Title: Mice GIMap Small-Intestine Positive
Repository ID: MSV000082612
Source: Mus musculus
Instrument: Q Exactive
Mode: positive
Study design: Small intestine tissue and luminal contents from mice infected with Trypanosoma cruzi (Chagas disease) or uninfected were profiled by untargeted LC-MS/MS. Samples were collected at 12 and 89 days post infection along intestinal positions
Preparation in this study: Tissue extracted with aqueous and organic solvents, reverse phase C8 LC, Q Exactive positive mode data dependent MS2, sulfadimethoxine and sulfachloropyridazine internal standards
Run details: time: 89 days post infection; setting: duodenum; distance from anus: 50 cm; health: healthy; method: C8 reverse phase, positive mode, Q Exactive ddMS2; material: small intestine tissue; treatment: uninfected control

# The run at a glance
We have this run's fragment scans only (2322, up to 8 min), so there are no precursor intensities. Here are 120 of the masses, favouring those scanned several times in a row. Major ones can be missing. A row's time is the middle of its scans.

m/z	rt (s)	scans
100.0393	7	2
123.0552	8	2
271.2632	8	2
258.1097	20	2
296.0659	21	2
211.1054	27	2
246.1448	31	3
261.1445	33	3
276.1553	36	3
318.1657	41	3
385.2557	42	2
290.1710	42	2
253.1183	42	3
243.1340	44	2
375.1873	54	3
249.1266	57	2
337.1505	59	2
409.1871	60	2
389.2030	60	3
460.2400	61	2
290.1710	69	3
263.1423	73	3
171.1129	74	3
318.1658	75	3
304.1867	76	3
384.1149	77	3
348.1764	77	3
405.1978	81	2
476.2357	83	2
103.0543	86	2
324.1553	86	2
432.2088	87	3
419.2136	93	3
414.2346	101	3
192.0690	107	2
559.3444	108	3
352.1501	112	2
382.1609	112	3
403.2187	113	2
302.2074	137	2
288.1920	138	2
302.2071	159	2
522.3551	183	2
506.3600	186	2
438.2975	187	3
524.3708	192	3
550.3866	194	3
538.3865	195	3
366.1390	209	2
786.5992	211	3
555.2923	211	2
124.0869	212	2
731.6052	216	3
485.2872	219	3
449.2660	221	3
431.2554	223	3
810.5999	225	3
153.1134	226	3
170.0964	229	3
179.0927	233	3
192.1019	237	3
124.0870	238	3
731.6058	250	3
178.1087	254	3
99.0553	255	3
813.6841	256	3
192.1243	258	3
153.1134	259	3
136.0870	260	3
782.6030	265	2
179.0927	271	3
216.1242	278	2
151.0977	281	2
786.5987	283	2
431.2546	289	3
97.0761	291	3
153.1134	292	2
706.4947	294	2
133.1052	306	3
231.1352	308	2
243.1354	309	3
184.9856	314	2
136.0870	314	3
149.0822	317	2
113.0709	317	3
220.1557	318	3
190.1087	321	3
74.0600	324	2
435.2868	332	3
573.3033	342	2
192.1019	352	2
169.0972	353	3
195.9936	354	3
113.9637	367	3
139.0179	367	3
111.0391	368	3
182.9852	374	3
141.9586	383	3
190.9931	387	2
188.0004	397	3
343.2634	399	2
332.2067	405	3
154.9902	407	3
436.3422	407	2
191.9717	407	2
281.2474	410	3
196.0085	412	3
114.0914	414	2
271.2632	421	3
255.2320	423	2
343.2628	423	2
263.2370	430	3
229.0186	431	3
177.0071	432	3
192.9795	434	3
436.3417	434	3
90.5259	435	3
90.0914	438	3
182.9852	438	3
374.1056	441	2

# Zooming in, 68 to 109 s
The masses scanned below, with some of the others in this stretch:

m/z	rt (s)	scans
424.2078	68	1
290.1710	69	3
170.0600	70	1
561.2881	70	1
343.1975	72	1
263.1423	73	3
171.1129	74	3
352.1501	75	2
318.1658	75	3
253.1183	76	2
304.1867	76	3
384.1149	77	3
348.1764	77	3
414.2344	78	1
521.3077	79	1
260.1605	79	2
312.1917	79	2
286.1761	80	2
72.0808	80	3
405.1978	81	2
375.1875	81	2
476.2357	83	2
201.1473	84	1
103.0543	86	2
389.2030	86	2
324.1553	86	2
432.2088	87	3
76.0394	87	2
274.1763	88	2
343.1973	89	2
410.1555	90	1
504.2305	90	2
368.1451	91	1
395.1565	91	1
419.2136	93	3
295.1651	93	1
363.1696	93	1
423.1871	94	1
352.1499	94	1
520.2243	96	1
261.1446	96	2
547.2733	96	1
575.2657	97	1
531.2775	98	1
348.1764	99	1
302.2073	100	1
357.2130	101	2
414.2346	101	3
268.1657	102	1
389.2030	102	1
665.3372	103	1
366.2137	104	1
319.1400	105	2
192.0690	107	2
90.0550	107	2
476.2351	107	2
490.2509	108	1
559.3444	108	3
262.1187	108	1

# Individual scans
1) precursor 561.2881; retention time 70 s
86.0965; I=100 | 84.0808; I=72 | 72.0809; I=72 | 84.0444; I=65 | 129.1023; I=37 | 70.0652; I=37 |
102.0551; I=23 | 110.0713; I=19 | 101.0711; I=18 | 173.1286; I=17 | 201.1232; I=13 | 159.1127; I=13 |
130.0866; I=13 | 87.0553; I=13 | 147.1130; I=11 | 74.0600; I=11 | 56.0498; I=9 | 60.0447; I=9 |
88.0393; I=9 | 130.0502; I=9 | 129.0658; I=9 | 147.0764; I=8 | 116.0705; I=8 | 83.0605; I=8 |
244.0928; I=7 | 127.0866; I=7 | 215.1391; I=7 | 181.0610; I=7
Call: By mass alone: 173.1286 C8H17N2O2+, 159.1127 C7H15N2O2+, 147.1130 C6H15N2O2+, 147.0764 C5H11N2O3+, 130.0866 C6H12NO2+, 130.0502 C5H8NO3+, 129.1023 C6H13N2O+, 129.0658 C5H9N2O2+, 127.0866 C6H11N2O+, 116.0705 C5H10NO2+, 110.0713 C5H8N3+, 102.0551 C4H8NO2+, 101.0711 C4H9N2O+, 88.0393 C3H6NO2+, 87.0553 C3H7N2O+, 86.0965 C5H12N+, 84.0808 C5H10N+, 84.0444 C4H6NO+, 83.0605 C4H7N2+, 74.0600 C3H8NO+, 72.0809 C4H10N+, 70.0652 C4H8N+, 60.0447 C2H6NO+, 56.0498 C3H6N+. Possible markers: 110.0713 (histidine immonium), 86.0965 (leucine or isoleucine immonium), 84.0808 (lysine or pipecolate immonium). Tentative formulas, best first: C23H41N6O10+ 0.18. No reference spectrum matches.

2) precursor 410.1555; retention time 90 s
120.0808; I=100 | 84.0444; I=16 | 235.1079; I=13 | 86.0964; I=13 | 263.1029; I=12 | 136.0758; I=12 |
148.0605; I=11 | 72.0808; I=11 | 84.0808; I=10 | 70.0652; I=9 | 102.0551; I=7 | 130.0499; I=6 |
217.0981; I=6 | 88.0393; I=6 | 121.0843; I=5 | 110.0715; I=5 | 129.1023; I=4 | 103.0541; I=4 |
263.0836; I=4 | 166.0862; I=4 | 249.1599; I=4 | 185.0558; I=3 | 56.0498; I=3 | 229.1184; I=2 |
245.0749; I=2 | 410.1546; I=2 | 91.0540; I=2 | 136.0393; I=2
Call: Likely Asp-Phe-Glu, NC(CC(=O)O)C(=O)NC(Cc1ccccc1)C(=O)NC(CCC(=O)O)C(=O)O or a close isomer (C18H23N3O8, [M+H]+).
Peaks: 410.1546: C18H24N3O8+ (precursor); 263.1029: C13H15N2O4+ (loss of C5H9NO4); 235.1079: C12H15N2O3+ (loss of C6H9NO5); 217.0981: C12H13N2O2+ (loss of C6H11NO6); 148.0605: C5H10NO4+; 136.0758: C8H10NO+; 130.0499: C5H8NO3+; 129.1023: C6H13N2O+; 120.0808: C8H10N+; 110.0715: C5H8N3+; 103.0541: C8H7+; 102.0551: C4H8NO2+; 88.0393: C3H6NO2+; 86.0964: C5H12N+; 84.0808: C5H10N+; 84.0444: C4H6NO+; 72.0808: C4H10N+; 70.0652: C4H8N+

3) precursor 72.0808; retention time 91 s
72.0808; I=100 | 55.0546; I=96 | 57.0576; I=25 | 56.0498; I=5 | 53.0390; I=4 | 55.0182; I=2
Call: The ion is C4H10N+. Possibly formed in the source.
Peaks: 72.0808: C4H10N+ (precursor); 56.0498: C3H6N+ (loss of CH4); 55.0546: C4H7+ (loss of NH3)

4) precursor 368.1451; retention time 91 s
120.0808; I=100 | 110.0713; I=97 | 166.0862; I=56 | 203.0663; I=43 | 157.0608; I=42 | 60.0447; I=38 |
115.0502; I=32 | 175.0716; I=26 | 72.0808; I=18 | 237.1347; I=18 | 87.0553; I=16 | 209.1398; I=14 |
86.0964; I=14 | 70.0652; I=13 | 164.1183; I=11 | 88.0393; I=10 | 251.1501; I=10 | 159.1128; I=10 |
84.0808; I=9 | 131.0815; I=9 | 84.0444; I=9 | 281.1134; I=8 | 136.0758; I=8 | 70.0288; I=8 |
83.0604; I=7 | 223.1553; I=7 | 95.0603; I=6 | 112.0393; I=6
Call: Likely Ser-Asp-Phe, NC(CO)C(=O)NC(CC(=O)O)C(=O)NC(Cc1ccccc1)C(=O)O or a close isomer (C16H21N3O7, [M+H]+). Likely class: Polypeptides.
Peaks: 281.1134: C13H17N2O5+ (loss of C3H5NO2); 203.0663: C7H11N2O5+ (loss of C9H11NO2); 175.0716: C6H11N2O4+ (loss of C10H11NO3); 166.0862: C9H12NO2+; 164.1183: C9H14N3+; 159.1128: C7H15N2O2+; 157.0608: C6H9N2O3+; 136.0758: C8H10NO+; 131.0815: C5H11N2O2+; 120.0808: C8H10N+; 115.0502: C4H7N2O2+; 112.0393: C5H6NO2+; 110.0713: C5H8N3+; 95.0603: C5H7N2+; 88.0393: C3H6NO2+; 87.0553: C3H7N2O+; 86.0964: C5H12N+; 84.0808: C5H10N+; 84.0444: C4H6NO+; 83.0604: C4H7N2+; 72.0808: C4H10N+; 70.0652: C4H8N+; 70.0288: C3H4NO+; 60.0447: C2H6NO+

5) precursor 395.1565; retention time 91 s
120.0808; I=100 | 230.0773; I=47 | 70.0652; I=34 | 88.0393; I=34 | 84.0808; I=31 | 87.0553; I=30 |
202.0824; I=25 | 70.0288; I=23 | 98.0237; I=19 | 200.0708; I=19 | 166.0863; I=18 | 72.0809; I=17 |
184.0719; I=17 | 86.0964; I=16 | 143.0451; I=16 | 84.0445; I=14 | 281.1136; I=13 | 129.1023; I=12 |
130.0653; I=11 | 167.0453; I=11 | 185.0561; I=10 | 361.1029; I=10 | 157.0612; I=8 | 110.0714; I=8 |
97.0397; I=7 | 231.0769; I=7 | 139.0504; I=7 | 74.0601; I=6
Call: Likely Asn-Asp-Phe, NC(=O)CC(N)C(=O)NC(CC(=O)O)C(=O)NC(Cc1ccccc1)C(=O)O or a close isomer (C17H22N4O7, [M+H]+). Likely class: Polypeptides.
Peaks: 281.1136: C13H17N2O5+ (loss of C4H6N2O2); 231.0769: C12H11N2O3+ (loss of C5H12N2O4); 230.0773: C8H12N3O5+ (loss of C9H11NO2); 202.0824: C7H12N3O4+ (loss of C10H11NO3); 200.0708: C12H10NO2+ (loss of C5H13N3O5); 185.0561: C7H9N2O4+; 184.0719: C7H10N3O3+; 167.0453: C7H7N2O3+; 166.0863: C9H12NO2+; 157.0612: C6H9N2O3+; 143.0451: C5H7N2O3+; 139.0504: C6H7N2O2+; 130.0653: C9H8N+; 129.1023: C6H13N2O+; 120.0808: C8H10N+; 110.0714: C5H8N3+; 98.0237: C4H4NO2+; 97.0397: C4H5N2O+; 88.0393: C3H6NO2+; 87.0553: C3H7N2O+; 86.0964: C5H12N+; 84.0808: C5H10N+; 84.0445: C4H6NO+; 74.0601: C3H8NO+; 72.0809: C4H10N+; 70.0652: C4H8N+; 70.0288: C3H4NO+

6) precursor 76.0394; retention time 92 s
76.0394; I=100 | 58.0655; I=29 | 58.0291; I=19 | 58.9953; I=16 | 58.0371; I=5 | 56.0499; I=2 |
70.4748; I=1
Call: Ion C2H6NO2+, likely [M+H]+ of C2H5NO2; structure open.

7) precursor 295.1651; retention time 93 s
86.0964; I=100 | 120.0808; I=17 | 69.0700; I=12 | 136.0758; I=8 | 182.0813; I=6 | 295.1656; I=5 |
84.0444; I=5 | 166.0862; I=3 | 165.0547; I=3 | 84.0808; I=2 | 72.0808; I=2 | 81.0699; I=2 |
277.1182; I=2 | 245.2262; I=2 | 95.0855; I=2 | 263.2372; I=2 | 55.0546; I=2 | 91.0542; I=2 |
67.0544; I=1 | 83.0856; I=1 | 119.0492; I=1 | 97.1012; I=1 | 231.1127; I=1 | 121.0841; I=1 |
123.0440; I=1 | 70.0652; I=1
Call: Tentatively H-Leu-Tyr-OH, CC(C)CC(N)C(=O)NC(Cc1ccc(O)cc1)C(=O)O or a related isomer (C15H22N2O4, [M+H]+). Likely class: Carboxylic acids and derivatives.
Peaks: 295.1656: C15H23N2O4+ (precursor); 182.0813: C9H12NO3+ (loss of C6H11NO); 136.0758: C8H10NO+ (loss of C7H13NO3); 120.0808: C8H10N+ (loss of C7H13NO4); 86.0964: C5H12N+; 84.0444: C4H6NO+; 69.0700: C5H9+

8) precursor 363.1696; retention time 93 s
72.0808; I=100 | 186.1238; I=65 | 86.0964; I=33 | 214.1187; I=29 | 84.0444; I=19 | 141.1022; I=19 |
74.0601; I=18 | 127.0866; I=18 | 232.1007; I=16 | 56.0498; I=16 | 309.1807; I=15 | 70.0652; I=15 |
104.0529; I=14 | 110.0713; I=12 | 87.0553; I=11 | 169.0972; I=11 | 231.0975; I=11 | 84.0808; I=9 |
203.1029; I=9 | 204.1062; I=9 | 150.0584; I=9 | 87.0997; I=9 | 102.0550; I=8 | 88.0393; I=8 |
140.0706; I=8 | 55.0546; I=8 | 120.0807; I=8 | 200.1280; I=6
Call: Tentatively Asn-Val-Met, CSCCC(NC(=O)C(NC(=O)C(N)CC(N)=O)C(C)C)C(=O)O or a related isomer (C14H26N4O5S, [M+H]+). Likely class: Polypeptides.
Peaks: 232.1007: C10H18NO3S+ (loss of C4H9N3O2); 231.0975: C9H15N2O5+ (loss of C5H12N2S); 214.1187: C9H16N3O3+ (loss of C5H11NO2S); 204.1062: C9H18NO2S+ (loss of C5H9N3O3); 203.1029: C8H15N2O4+ (loss of C6H12N2OS); 200.1280: C10H18NO3+ (loss of C4H9N3O2S); 186.1238: C8H16N3O2+ (loss of C6H11NO3S); 169.0972: C8H13N2O2+ (loss of C6H14N2O3S); 150.0584: C5H12NO2S+; 141.1022: C7H13N2O+; 140.0706: C7H10NO2+; 127.0866: C6H11N2O+; 120.0807: C8H10N+; 110.0713: C5H8N3+; 104.0529: C4H10NS+; 102.0550: C4H8NO2+; 88.0393: C3H6NO2+; 87.0553: C3H7N2O+; 86.0964: C5H12N+; 84.0808: C5H10N+; 84.0444: C4H6NO+; 74.0601: C3H8NO+; 72.0808: C4H10N+; 70.0652: C4H8N+; 56.0498: C3H6N+; 55.0546: C4H7+

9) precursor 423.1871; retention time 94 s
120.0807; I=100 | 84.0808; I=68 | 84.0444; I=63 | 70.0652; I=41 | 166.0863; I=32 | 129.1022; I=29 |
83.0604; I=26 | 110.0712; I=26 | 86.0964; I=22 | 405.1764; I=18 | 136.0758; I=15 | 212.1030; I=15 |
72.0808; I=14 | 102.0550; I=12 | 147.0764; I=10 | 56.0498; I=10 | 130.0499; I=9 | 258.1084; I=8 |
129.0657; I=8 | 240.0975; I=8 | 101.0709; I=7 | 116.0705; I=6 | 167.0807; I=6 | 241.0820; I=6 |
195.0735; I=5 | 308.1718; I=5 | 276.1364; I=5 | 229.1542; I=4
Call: Ion C19H27N4O7+, likely [M+H]+ of C19H26N4O7; structure open. This scan alone may not settle the call.
Chance of each structure for C19H26N4O7 [M+H]+: Gln-Glu-Phe, NC(=O)CCC(N)C(=O)NC(CCC(=O)O)C(=O)NC(Cc1ccccc1)C(=O)O, p=22%; Glu-Gln-Phe, NC(=O)CCC(NC(=O)C(N)CCC(=O)O)C(=O)NC(Cc1ccccc1)C(=O)O, p=8%; other, p=70%
Peaks: 405.1764: C19H25N4O6+ (loss of H2O); 258.1084: C10H16N3O5+ (loss of C9H11NO2); 241.0820: C10H13N2O5+ (loss of C9H14N2O2); 240.0975: C10H14N3O4+ (loss of C9H13NO3); 229.1542: C11H21N2O3+ (loss of C8H6N2O4); 212.1030: C9H14N3O3+; 167.0807: C8H11N2O2+; 166.0863: C9H12NO2+; 147.0764: C5H11N2O3+; 136.0758: C8H10NO+; 130.0499: C5H8NO3+; 129.1022: C6H13N2O+; 129.0657: C5H9N2O2+; 120.0807: C8H10N+; 116.0705: C5H10NO2+; 110.0712: C5H8N3+; 102.0550: C4H8NO2+; 101.0709: C4H9N2O+; 86.0964: C5H12N+; 84.0808: C5H10N+; 84.0444: C4H6NO+; 83.0604: C4H7N2+; 72.0808: C4H10N+; 70.0652: C4H8N+; 56.0498: C3H6N+

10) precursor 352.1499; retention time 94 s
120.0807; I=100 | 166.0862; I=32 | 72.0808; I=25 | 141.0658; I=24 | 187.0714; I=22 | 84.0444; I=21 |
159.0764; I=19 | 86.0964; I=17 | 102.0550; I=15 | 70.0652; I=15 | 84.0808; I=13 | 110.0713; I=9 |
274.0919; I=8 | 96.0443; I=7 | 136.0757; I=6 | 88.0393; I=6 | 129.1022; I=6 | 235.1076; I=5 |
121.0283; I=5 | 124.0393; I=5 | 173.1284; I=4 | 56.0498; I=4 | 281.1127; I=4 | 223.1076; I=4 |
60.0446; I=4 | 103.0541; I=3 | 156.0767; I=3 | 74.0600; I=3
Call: Tentatively Ala-Asp-Phe, CC(N)C(=O)NC(CC(=O)O)C(=O)NC(Cc1ccccc1)C(=O)O or a related isomer (C16H21N3O6, [M+H]+).
Peaks: 235.1076: C12H15N2O3+ (loss of C4H7NO3); 187.0714: C7H11N2O4+ (loss of C9H11NO2); 173.1284: C8H17N2O2+ (loss of C8H5NO4); 166.0862: C9H12NO2+ (loss of C7H10N2O4); 159.0764: C6H11N2O3+ (loss of C10H11NO3); 141.0658: C6H9N2O2+; 136.0757: C8H10NO+; 129.1022: C6H13N2O+; 124.0393: C6H6NO2+; 121.0283: C7H5O2+; 120.0807: C8H10N+; 110.0713: C5H8N3+; 102.0550: C4H8NO2+; 96.0443: C5H6NO+; 88.0393: C3H6NO2+; 86.0964: C5H12N+; 84.0808: C5H10N+; 84.0444: C4H6NO+; 72.0808: C4H10N+; 70.0652: C4H8N+; 56.0498: C3H6N+

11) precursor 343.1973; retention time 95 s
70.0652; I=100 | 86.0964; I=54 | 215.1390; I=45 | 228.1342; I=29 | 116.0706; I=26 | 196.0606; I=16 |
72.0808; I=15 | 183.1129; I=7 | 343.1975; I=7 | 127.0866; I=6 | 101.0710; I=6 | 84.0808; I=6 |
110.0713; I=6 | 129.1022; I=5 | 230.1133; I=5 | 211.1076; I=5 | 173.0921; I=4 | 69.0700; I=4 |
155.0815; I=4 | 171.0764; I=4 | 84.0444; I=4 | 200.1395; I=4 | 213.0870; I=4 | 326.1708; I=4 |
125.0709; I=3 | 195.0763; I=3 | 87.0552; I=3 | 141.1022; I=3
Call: Tentatively Leu-Asn-Pro, CC(C)CC(N)C(=O)NC(CC(N)=O)C(=O)N1CCCC1C(=O)O or a related isomer (C15H26N4O5, [M+H]+).
Chance of each structure for C15H26N4O5 [M+H]+: Leu-Asn-Pro, CC(C)CC(N)C(=O)NC(CC(N)=O)C(=O)N1CCCC1C(=O)O, p=38%; Ile-Asn-Pro, CCC(C)C(N)C(=O)NC(CC(N)=O)C(=O)N1CCCC1C(=O)O, p=7%; other, p=55%
Peaks: 343.1975: C15H27N4O5+ (precursor); 230.1133: C9H16N3O4+ (loss of C6H11NO); 228.1342: C10H18N3O3+ (loss of C5H9NO2); 215.1390: C10H19N2O3+ (loss of C5H8N2O2); 211.1076: C10H15N2O3+ (loss of C5H12N2O2); 196.0606: C9H10NO4+ (loss of C6H17N3O); 183.1129: C9H15N2O2+ (loss of C6H12N2O3); 173.0921: C7H13N2O3+ (loss of C8H14N2O2); 171.0764: C7H11N2O3+ (loss of C8H16N2O2); 155.0815: C7H11N2O2+ (loss of C8H16N2O3); 129.1022: C6H13N2O+; 127.0866: C6H11N2O+; 116.0706: C5H10NO2+; 110.0713: C5H8N3+; 101.0710: C4H9N2O+; 86.0964: C5H12N+; 84.0808: C5H10N+; 72.0808: C4H10N+; 70.0652: C4H8N+; 69.0700: C5H9+

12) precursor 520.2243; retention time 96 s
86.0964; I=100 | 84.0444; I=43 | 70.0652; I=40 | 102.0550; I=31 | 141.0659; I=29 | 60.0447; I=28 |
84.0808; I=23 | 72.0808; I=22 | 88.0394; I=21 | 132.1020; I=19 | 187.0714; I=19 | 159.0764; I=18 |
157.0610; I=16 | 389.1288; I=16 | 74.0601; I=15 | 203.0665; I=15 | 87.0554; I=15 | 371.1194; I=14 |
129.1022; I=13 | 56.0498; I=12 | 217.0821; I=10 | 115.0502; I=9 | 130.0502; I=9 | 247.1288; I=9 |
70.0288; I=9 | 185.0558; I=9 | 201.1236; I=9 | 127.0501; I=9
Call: By mass alone: 159.0764 C6H11N2O3+, 157.0610 C6H9N2O3+, 141.0659 C6H9N2O2+, 132.1020 C6H14NO2+, 130.0502 C5H8NO3+, 129.1022 C6H13N2O+, 127.0501 C5H7N2O2+, 115.0502 C4H7N2O2+, 102.0550 C4H8NO2+, 88.0394 C3H6NO2+, 87.0554 C3H7N2O+, 86.0964 C5H12N+, 84.0808 C5H10N+, 84.0444 C4H6NO+, 74.0601 C3H8NO+, 72.0808 C4H10N+, 70.0652 C4H8N+, 70.0288 C3H4NO+, 60.0447 C2H6NO+, 56.0498 C3H6N+. Possible markers: 86.0964 (leucine or isoleucine immonium), 84.0808 (lysine or pipecolate immonium), 84.0444 (glutamate or glutamine fragment). Tentative formulas, best first: C29H31FN3O5+ 0.17. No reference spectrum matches.

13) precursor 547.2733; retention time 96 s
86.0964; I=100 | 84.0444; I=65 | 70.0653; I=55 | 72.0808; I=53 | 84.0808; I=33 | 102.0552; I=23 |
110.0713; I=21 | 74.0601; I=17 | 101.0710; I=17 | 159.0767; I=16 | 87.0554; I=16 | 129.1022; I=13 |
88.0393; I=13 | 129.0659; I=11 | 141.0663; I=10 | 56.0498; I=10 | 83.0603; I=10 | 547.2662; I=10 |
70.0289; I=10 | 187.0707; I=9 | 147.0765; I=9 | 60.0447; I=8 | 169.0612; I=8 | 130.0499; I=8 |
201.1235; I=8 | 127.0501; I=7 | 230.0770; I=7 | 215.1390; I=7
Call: Best ion formula, uncertain: C22H39N6O10+.
Peaks: 547.2662: C22H39N6O10+ (precursor); 230.0770: C8H12N3O5+; 215.1390: C10H19N2O3+; 201.1235: C9H17N2O3+; 187.0707: C7H11N2O4+; 169.0612: C7H9N2O3+; 159.0767: C6H11N2O3+; 147.0765: C5H11N2O3+; 141.0663: C6H9N2O2+; 130.0499: C5H8NO3+; 129.1022: C6H13N2O+; 129.0659: C5H9N2O2+; 127.0501: C5H7N2O2+; 110.0713: C5H8N3+; 102.0552: C4H8NO2+; 101.0710: C4H9N2O+; 88.0393: C3H6NO2+; 87.0554: C3H7N2O+; 86.0964: C5H12N+; 84.0808: C5H10N+; 84.0444: C4H6NO+; 83.0603: C4H7N2+; 74.0601: C3H8NO+; 72.0808: C4H10N+; 70.0653: C4H8N+; 70.0289: C3H4NO+; 60.0447: C2H6NO+; 56.0498: C3H6N+

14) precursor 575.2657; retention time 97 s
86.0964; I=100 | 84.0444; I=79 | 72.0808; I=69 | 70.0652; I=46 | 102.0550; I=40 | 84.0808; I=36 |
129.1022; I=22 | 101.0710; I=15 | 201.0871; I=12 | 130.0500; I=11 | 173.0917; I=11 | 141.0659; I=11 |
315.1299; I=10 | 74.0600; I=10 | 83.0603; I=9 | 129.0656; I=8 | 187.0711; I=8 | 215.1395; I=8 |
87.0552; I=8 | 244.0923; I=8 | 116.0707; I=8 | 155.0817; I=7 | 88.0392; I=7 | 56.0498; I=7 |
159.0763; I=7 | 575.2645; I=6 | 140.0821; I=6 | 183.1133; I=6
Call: Tentative formulas, best first: C22H43N2O15+ 0.88. Assuming C22H43N2O15+: assigned product ions: 215.1395 C10H19N2O3+, 201.0871 C8H13N2O4+, 187.0711 C7H11N2O4+, 183.1133 C9H15N2O2+, 173.0917 C7H13N2O3+, 159.0763 C6H11N2O3+, 155.0817 C7H11N2O2+, 141.0659 C6H9N2O2+, 130.0500 C5H8NO3+, 129.1022 C6H13N2O+, 129.0656 C5H9N2O2+, 116.0707 C5H10NO2+, 102.0550 C4H8NO2+, 101.0710 C4H9N2O+, 88.0392 C3H6NO2+, 87.0552 C3H7N2O+, 86.0964 C5H12N+, 84.0808 C5H10N+, 84.0444 C4H6NO+, 83.0603 C4H7N2+, 74.0600 C3H8NO+, 72.0808 C4H10N+, 70.0652 C4H8N+, 56.0498 C3H6N+. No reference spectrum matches.

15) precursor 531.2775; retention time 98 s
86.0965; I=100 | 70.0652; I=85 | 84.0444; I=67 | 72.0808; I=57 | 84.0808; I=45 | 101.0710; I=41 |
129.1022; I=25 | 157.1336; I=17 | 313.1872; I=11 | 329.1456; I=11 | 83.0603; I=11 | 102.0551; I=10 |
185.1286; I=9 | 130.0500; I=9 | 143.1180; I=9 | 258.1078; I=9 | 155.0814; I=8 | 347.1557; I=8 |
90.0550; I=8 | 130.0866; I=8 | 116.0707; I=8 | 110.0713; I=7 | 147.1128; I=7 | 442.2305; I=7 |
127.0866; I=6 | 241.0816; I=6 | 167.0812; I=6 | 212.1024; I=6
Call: Best ion formula, uncertain: C22H39N6O9+. This ion alone may not settle the call.
Peaks: 442.2305: C19H32N5O7+ (loss of C3H7NO2); 347.1557: C13H23N4O7+ (loss of C9H16N2O2); 329.1456: C13H21N4O6+; 313.1872: C14H25N4O4+; 258.1078: C10H16N3O5+; 241.0816: C10H13N2O5+; 212.1024: C9H14N3O3+; 185.1286: C9H17N2O2+; 167.0812: C8H11N2O2+; 157.1336: C8H17N2O+; 155.0814: C7H11N2O2+; 147.1128: C6H15N2O2+; 143.1180: C7H15N2O+; 130.0866: C6H12NO2+; 130.0500: C5H8NO3+; 129.1022: C6H13N2O+; 127.0866: C6H11N2O+; 116.0707: C5H10NO2+; 110.0713: C5H8N3+; 102.0551: C4H8NO2+; 101.0710: C4H9N2O+; 90.0550: C3H8NO2+; 86.0965: C5H12N+; 84.0808: C5H10N+; 84.0444: C4H6NO+; 83.0603: C4H7N2+; 72.0808: C4H10N+; 70.0652: C4H8N+

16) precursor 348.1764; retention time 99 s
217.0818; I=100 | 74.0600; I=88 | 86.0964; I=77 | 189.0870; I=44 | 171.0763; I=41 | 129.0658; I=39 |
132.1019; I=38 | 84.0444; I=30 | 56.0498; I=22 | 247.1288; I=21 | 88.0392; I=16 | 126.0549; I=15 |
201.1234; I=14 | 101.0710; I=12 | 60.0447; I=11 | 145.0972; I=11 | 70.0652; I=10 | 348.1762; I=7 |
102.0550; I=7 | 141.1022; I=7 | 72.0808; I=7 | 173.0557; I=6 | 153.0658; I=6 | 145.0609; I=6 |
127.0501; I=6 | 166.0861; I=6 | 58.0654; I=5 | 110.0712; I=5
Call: Tentatively Thr-Asp-Ile, CCC(C)C(NC(=O)C(CC(=O)O)NC(=O)C(N)C(C)O)C(=O)O or a related isomer (C14H25N3O7, [M+H]+). Likely class: Polypeptides.
Chance of each structure for C14H25N3O7 [M+H]+: Thr-Asp-Ile, CCC(C)C(NC(=O)C(CC(=O)O)NC(=O)C(N)C(C)O)C(=O)O, p=29%; Thr-Asp-Leu, CC(C)CC(NC(=O)C(CC(=O)O)NC(=O)C(N)C(C)O)C(=O)O, p=10%; other, p=61%
Peaks: 348.1762: C14H26N3O7+ (precursor); 247.1288: C10H19N2O5+ (loss of C4H7NO2); 217.0818: C8H13N2O5+ (loss of C6H13NO2); 201.1234: C9H17N2O3+ (loss of C5H9NO4); 189.0870: C7H13N2O4+ (loss of C7H13NO3); 173.0557: C6H9N2O4+ (loss of C8H17NO3); 171.0763: C7H11N2O3+ (loss of C7H15NO4); 166.0861: C9H12NO2+ (loss of C5H14N2O5); 153.0658: C7H9N2O2+ (loss of C7H17NO5); 145.0972: C6H13N2O2+; 145.0609: C5H9N2O3+; 141.1022: C7H13N2O+; 132.1019: C6H14NO2+; 129.0658: C5H9N2O2+; 127.0501: C5H7N2O2+; 126.0549: C6H8NO2+; 110.0712: C5H8N3+; 102.0550: C4H8NO2+; 101.0710: C4H9N2O+; 88.0392: C3H6NO2+; 86.0964: C5H12N+; 84.0444: C4H6NO+; 74.0600: C3H8NO+; 72.0808: C4H10N+; 70.0652: C4H8N+; 60.0447: C2H6NO+; 58.0654: C3H8N+; 56.0498: C3H6N+

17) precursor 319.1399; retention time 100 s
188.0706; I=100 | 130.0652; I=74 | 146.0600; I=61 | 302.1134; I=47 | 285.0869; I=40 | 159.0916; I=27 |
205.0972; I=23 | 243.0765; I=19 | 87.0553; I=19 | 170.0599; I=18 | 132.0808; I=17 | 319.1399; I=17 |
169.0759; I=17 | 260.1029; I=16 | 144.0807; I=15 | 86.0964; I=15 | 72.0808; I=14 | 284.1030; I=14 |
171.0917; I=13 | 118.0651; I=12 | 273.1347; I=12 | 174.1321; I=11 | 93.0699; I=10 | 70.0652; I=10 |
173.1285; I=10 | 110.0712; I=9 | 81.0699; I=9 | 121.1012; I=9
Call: Likely Asn-Trp, NC(=O)CC(N)C(=O)NC(Cc1c[nH]c2ccccc12)C(=O)O or a close isomer (C15H18N4O4, [M+H]+). Likely class: Carboxylic acids and derivatives.
Peaks: 319.1399: C15H19N4O4+ (precursor); 302.1134: C15H16N3O4+ (loss of NH3); 284.1030: C15H14N3O3+ (loss of H2O + NH3); 273.1347: C14H17N4O2+ (loss of CH2O2); 260.1029: C13H14N3O3+ (loss of C2H5NO); 243.0765: C13H11N2O3+ (loss of C2H8N2O); 205.0972: C11H13N2O2+ (loss of C4H6N2O2); 188.0706: C11H10NO2+ (loss of C4H9N3O2); 171.0917: C11H11N2+ (loss of C4H8N2O4); 170.0599: C11H8NO+ (loss of C4H11N3O3); 169.0759: C11H9N2+ (loss of C4H10N2O4); 159.0916: C10H11N2+ (loss of C5H8N2O4); 146.0600: C9H8NO+ (loss of C6H11N3O3); 144.0807: C10H10N+ (loss of C5H9N3O4); 132.0808: C9H10N+ (loss of C6H9N3O4); 130.0652: C9H8N+ (loss of C6H11N3O4); 121.1012: C9H13+ (loss of C6H6N4O4); 118.0651: C8H8N+; 110.0712: C5H8N3+; 93.0699: C7H9+; 87.0553: C3H7N2O+; 86.0964: C5H12N+; 81.0699: C6H9+; 72.0808: C4H10N+; 70.0652: C4H8N+

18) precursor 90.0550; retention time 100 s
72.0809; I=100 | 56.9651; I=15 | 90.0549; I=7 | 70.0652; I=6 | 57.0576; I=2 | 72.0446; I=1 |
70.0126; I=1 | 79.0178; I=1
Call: The ion is C3H8NO2+. Much of the strong signal is not assigned to this ion.

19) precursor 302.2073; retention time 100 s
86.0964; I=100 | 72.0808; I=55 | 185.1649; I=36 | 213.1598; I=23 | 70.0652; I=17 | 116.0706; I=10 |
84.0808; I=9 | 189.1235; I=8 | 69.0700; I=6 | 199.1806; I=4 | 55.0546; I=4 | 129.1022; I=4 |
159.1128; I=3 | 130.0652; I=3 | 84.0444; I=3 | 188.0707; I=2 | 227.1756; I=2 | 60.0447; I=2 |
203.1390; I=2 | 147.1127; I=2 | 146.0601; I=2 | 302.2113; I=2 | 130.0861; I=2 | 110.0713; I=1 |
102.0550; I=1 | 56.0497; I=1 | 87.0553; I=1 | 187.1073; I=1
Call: Tentatively Ile-Val-Ala, CCC(C)C(N)C(=O)NC(C(=O)NC(C)C(=O)O)C(C)C or a related isomer (C14H27N3O4, [M+H]+). Likely class: Polypeptides.
Chance of each structure for C14H27N3O4 [M+H]+: Ile-Val-Ala, CCC(C)C(N)C(=O)NC(C(=O)NC(C)C(=O)O)C(C)C, p=24%; Val-Ile-Ala, CCC(C)C(NC(=O)C(N)C(C)C)C(=O)NC(C)C(=O)O, p=4%; Leu-Val-Ala, CC(C)CC(N)C(=O)NC(C(=O)NC(C)C(=O)O)C(C)C, p=3%; other, p=69%
Peaks: 213.1598: C11H21N2O2+ (loss of C3H7NO2); 199.1806: C11H23N2O+ (loss of C3H5NO3); 189.1235: C8H17N2O3+ (loss of C6H11NO); 185.1649: C10H21N2O+ (loss of C4H7NO3); 129.1022: C6H13N2O+ (loss of C8H15NO3); 116.0706: C5H10NO2+ (loss of C9H18N2O2); 86.0964: C5H12N+; 84.0808: C5H10N+; 72.0808: C4H10N+; 70.0652: C4H8N+; 69.0700: C5H9+; 55.0546: C4H7+

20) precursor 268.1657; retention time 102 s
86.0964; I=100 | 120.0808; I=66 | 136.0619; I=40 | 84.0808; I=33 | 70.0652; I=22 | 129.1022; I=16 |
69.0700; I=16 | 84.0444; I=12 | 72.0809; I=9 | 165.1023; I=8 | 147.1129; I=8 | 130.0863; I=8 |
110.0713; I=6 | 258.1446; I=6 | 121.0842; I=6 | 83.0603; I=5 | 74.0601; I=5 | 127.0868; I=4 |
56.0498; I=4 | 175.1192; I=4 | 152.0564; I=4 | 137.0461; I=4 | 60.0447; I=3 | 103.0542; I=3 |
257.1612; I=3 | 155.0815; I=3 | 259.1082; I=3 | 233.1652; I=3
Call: Best ion formula, uncertain: C13H22N3O3+. This ion alone may not settle the call.
Peaks: 165.1023: C9H13N2O+ (loss of C4H9NO2); 147.1129: C6H15N2O2+ (loss of C7H7NO); 130.0863: C6H12NO2+ (loss of C7H10N2O); 129.1022: C6H13N2O+ (loss of C7H9NO2); 127.0868: C6H11N2O+ (loss of C7H11NO2); 120.0808: C8H10N+ (loss of C5H12N2O3); 110.0713: C5H8N3+ (loss of C8H14O3); 86.0964: C5H12N+ (loss of C8H10N2O3); 84.0808: C5H10N+ (loss of C8H12N2O3); 84.0444: C4H6NO+ (loss of C9H16N2O2); 83.0603: C4H7N2+ (loss of C9H15NO3); 74.0601: C3H8NO+ (loss of C10H14N2O2); 72.0809: C4H10N+ (loss of C9H12N2O3); 70.0652: C4H8N+ (loss of C9H14N2O3); 69.0700: C5H9+ (loss of C8H13N3O3); 56.0498: C3H6N+

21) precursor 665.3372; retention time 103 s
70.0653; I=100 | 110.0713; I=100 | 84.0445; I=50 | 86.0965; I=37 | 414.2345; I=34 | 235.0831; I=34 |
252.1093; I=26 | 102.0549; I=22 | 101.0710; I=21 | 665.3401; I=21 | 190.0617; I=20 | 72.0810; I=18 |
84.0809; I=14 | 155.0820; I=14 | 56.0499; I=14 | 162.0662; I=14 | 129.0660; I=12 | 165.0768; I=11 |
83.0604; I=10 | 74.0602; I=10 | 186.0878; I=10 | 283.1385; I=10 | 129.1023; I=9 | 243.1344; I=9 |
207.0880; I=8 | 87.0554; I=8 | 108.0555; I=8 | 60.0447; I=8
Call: By mass alone: 155.0820 C7H11N2O2+, 129.1023 C6H13N2O+, 129.0660 C5H9N2O2+, 110.0713 C5H8N3+, 108.0555 C5H6N3+, 102.0549 C4H8NO2+, 101.0710 C4H9N2O+, 87.0554 C3H7N2O+, 86.0965 C5H12N+, 84.0809 C5H10N+, 84.0445 C4H6NO+, 83.0604 C4H7N2+, 74.0602 C3H8NO+, 72.0810 C4H10N+, 70.0653 C4H8N+, 60.0447 C2H6NO+, 56.0499 C3H6N+. Possible markers: 110.0713 (histidine immonium), 86.0965 (leucine or isoleucine immonium), 84.0445 (glutamate or glutamine fragment). No formula scored well. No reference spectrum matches.

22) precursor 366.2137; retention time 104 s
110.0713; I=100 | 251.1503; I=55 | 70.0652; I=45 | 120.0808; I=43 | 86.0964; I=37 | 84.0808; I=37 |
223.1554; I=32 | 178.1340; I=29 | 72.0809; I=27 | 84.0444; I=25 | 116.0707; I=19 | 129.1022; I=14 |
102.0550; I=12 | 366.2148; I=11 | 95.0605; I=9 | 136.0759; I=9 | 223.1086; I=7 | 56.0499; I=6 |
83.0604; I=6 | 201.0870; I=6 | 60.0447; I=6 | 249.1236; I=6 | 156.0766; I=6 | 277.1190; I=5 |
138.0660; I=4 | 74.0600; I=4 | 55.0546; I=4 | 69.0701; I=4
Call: Tentatively CC(C)CC(N)C(=O)NC(Cc1cnc[nH]1)C(=O)N1CCCC1C(=O)O or a related isomer (C17H27N5O4, [M+H]+).
Chance of each structure for C17H27N5O4 [M+H]+: CC(C)CC(N)C(=O)NC(Cc1cnc[nH]1)C(=O)N1CCCC1C(=O)O, p=4%; CC(C)CC(NC(=O)C(N)Cc1cnc[nH]1)C(=O)N1CCCC1C(=O)O, p=4%; CCC(C)C(NC(=O)C(N)Cc1cnc[nH]1)C(=O)N1CCCC1C(=O)O, p=4%; other, p=88%
Peaks: 366.2148: C17H28N5O4+ (precursor); 277.1190: C14H17N2O4+ (loss of C3H11N3); 251.1503: C12H19N4O2+ (loss of C5H9NO2); 249.1236: C13H17N2O3+ (loss of C4H11N3O); 223.1554: C11H19N4O+ (loss of C6H9NO3); 223.1086: C11H15N2O3+ (loss of C6H13N3O); 201.0870: C8H13N2O4+ (loss of C9H15N3); 178.1340: C10H16N3+ (loss of C7H12N2O4); 156.0766: C6H10N3O2+; 138.0660: C6H8N3O+; 136.0759: C8H10NO+; 129.1022: C6H13N2O+; 120.0808: C8H10N+; 116.0707: C5H10NO2+; 110.0713: C5H8N3+; 102.0550: C4H8NO2+; 95.0605: C5H7N2+; 86.0964: C5H12N+; 84.0808: C5H10N+; 84.0444: C4H6NO+; 83.0604: C4H7N2+; 72.0809: C4H10N+; 70.0652: C4H8N+; 60.0447: C2H6NO+; 56.0499: C3H6N+

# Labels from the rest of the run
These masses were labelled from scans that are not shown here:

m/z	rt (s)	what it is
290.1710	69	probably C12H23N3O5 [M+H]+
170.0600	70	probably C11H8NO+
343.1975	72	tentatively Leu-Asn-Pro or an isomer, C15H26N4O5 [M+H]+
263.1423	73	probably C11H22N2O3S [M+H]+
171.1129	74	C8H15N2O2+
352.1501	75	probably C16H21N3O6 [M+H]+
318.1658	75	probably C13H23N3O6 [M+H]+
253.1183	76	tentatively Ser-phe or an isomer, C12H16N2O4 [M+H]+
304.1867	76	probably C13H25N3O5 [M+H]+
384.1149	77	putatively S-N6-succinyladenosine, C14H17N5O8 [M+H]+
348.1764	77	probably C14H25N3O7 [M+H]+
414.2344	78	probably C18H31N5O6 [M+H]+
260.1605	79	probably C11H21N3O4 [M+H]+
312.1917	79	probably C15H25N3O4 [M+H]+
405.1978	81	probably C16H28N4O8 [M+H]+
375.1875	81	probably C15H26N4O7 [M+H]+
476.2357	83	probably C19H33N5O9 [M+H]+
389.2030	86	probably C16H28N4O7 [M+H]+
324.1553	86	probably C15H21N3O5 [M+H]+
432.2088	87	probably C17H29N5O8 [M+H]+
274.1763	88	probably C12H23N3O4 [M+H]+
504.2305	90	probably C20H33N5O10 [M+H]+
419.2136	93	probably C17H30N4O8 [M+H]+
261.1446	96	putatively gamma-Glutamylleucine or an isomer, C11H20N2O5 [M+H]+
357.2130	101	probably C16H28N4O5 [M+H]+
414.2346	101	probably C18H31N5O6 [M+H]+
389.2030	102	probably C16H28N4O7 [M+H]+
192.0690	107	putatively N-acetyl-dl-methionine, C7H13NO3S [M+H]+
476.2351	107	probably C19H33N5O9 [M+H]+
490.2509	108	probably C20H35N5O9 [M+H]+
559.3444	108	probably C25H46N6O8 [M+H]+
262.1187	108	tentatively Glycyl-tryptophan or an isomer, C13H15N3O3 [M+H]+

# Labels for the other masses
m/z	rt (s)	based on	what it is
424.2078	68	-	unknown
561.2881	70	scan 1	unknown
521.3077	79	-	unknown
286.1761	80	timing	probably [M+H-H2O]+ of the molecule that gives 304.1867 (C13H25N3O5)
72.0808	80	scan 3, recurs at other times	C4H10N+ (perhaps background, or a peak's tail)
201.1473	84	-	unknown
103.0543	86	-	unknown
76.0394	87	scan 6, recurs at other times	probably C2H5NO2 [M+H]+ (perhaps background, or a peak's tail)
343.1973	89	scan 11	tentatively Leu-Asn-Pro or an isomer, C15H26N4O5 [M+H]+
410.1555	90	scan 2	likely Asp-Phe-Glu or an isomer, C18H23N3O8 [M+H]+
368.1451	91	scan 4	likely Ser-Asp-Phe or an isomer, C16H21N3O7 [M+H]+
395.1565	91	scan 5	likely Asn-Asp-Phe or an isomer, C17H22N4O7 [M+H]+
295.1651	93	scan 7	tentatively H-Leu-Tyr-OH or an isomer, C15H22N2O4 [M+H]+
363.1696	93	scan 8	tentatively Asn-Val-Met or an isomer, C14H26N4O5S [M+H]+
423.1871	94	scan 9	probably C19H26N4O7 [M+H]+
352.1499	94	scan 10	tentatively Ala-Asp-Phe or an isomer, C16H21N3O6 [M+H]+
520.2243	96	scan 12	unknown
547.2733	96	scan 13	tentatively C22H39N6O10+
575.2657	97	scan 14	unknown
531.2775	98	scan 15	tentatively C22H39N6O9+
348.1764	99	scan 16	tentatively Thr-Asp-Ile or an isomer, C14H25N3O7 [M+H]+
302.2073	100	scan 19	tentatively Ile-Val-Ala or an isomer, C14H27N3O4 [M+H]+
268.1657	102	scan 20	tentatively C13H22N3O3+
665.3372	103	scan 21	unknown
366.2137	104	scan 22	tentatively CC(C)CC(N)C(=O)NC(Cc1cnc[nH]1)C(=O)N1CCCC1C(=O)O or an isomer, C17H27N5O4 [M+H]+
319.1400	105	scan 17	likely Asn-Trp or an isomer, C15H18N4O4 [M+H]+
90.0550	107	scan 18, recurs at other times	probably C3H8NO2+ (the spectrum may be mixed) (perhaps background, or a peak's tail)

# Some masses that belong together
- At 76 s, 2 masses probably come from one molecule, C13H25N3O5: 304.1867 [M+H]+ and 286.1761 [M+H-H2O]+.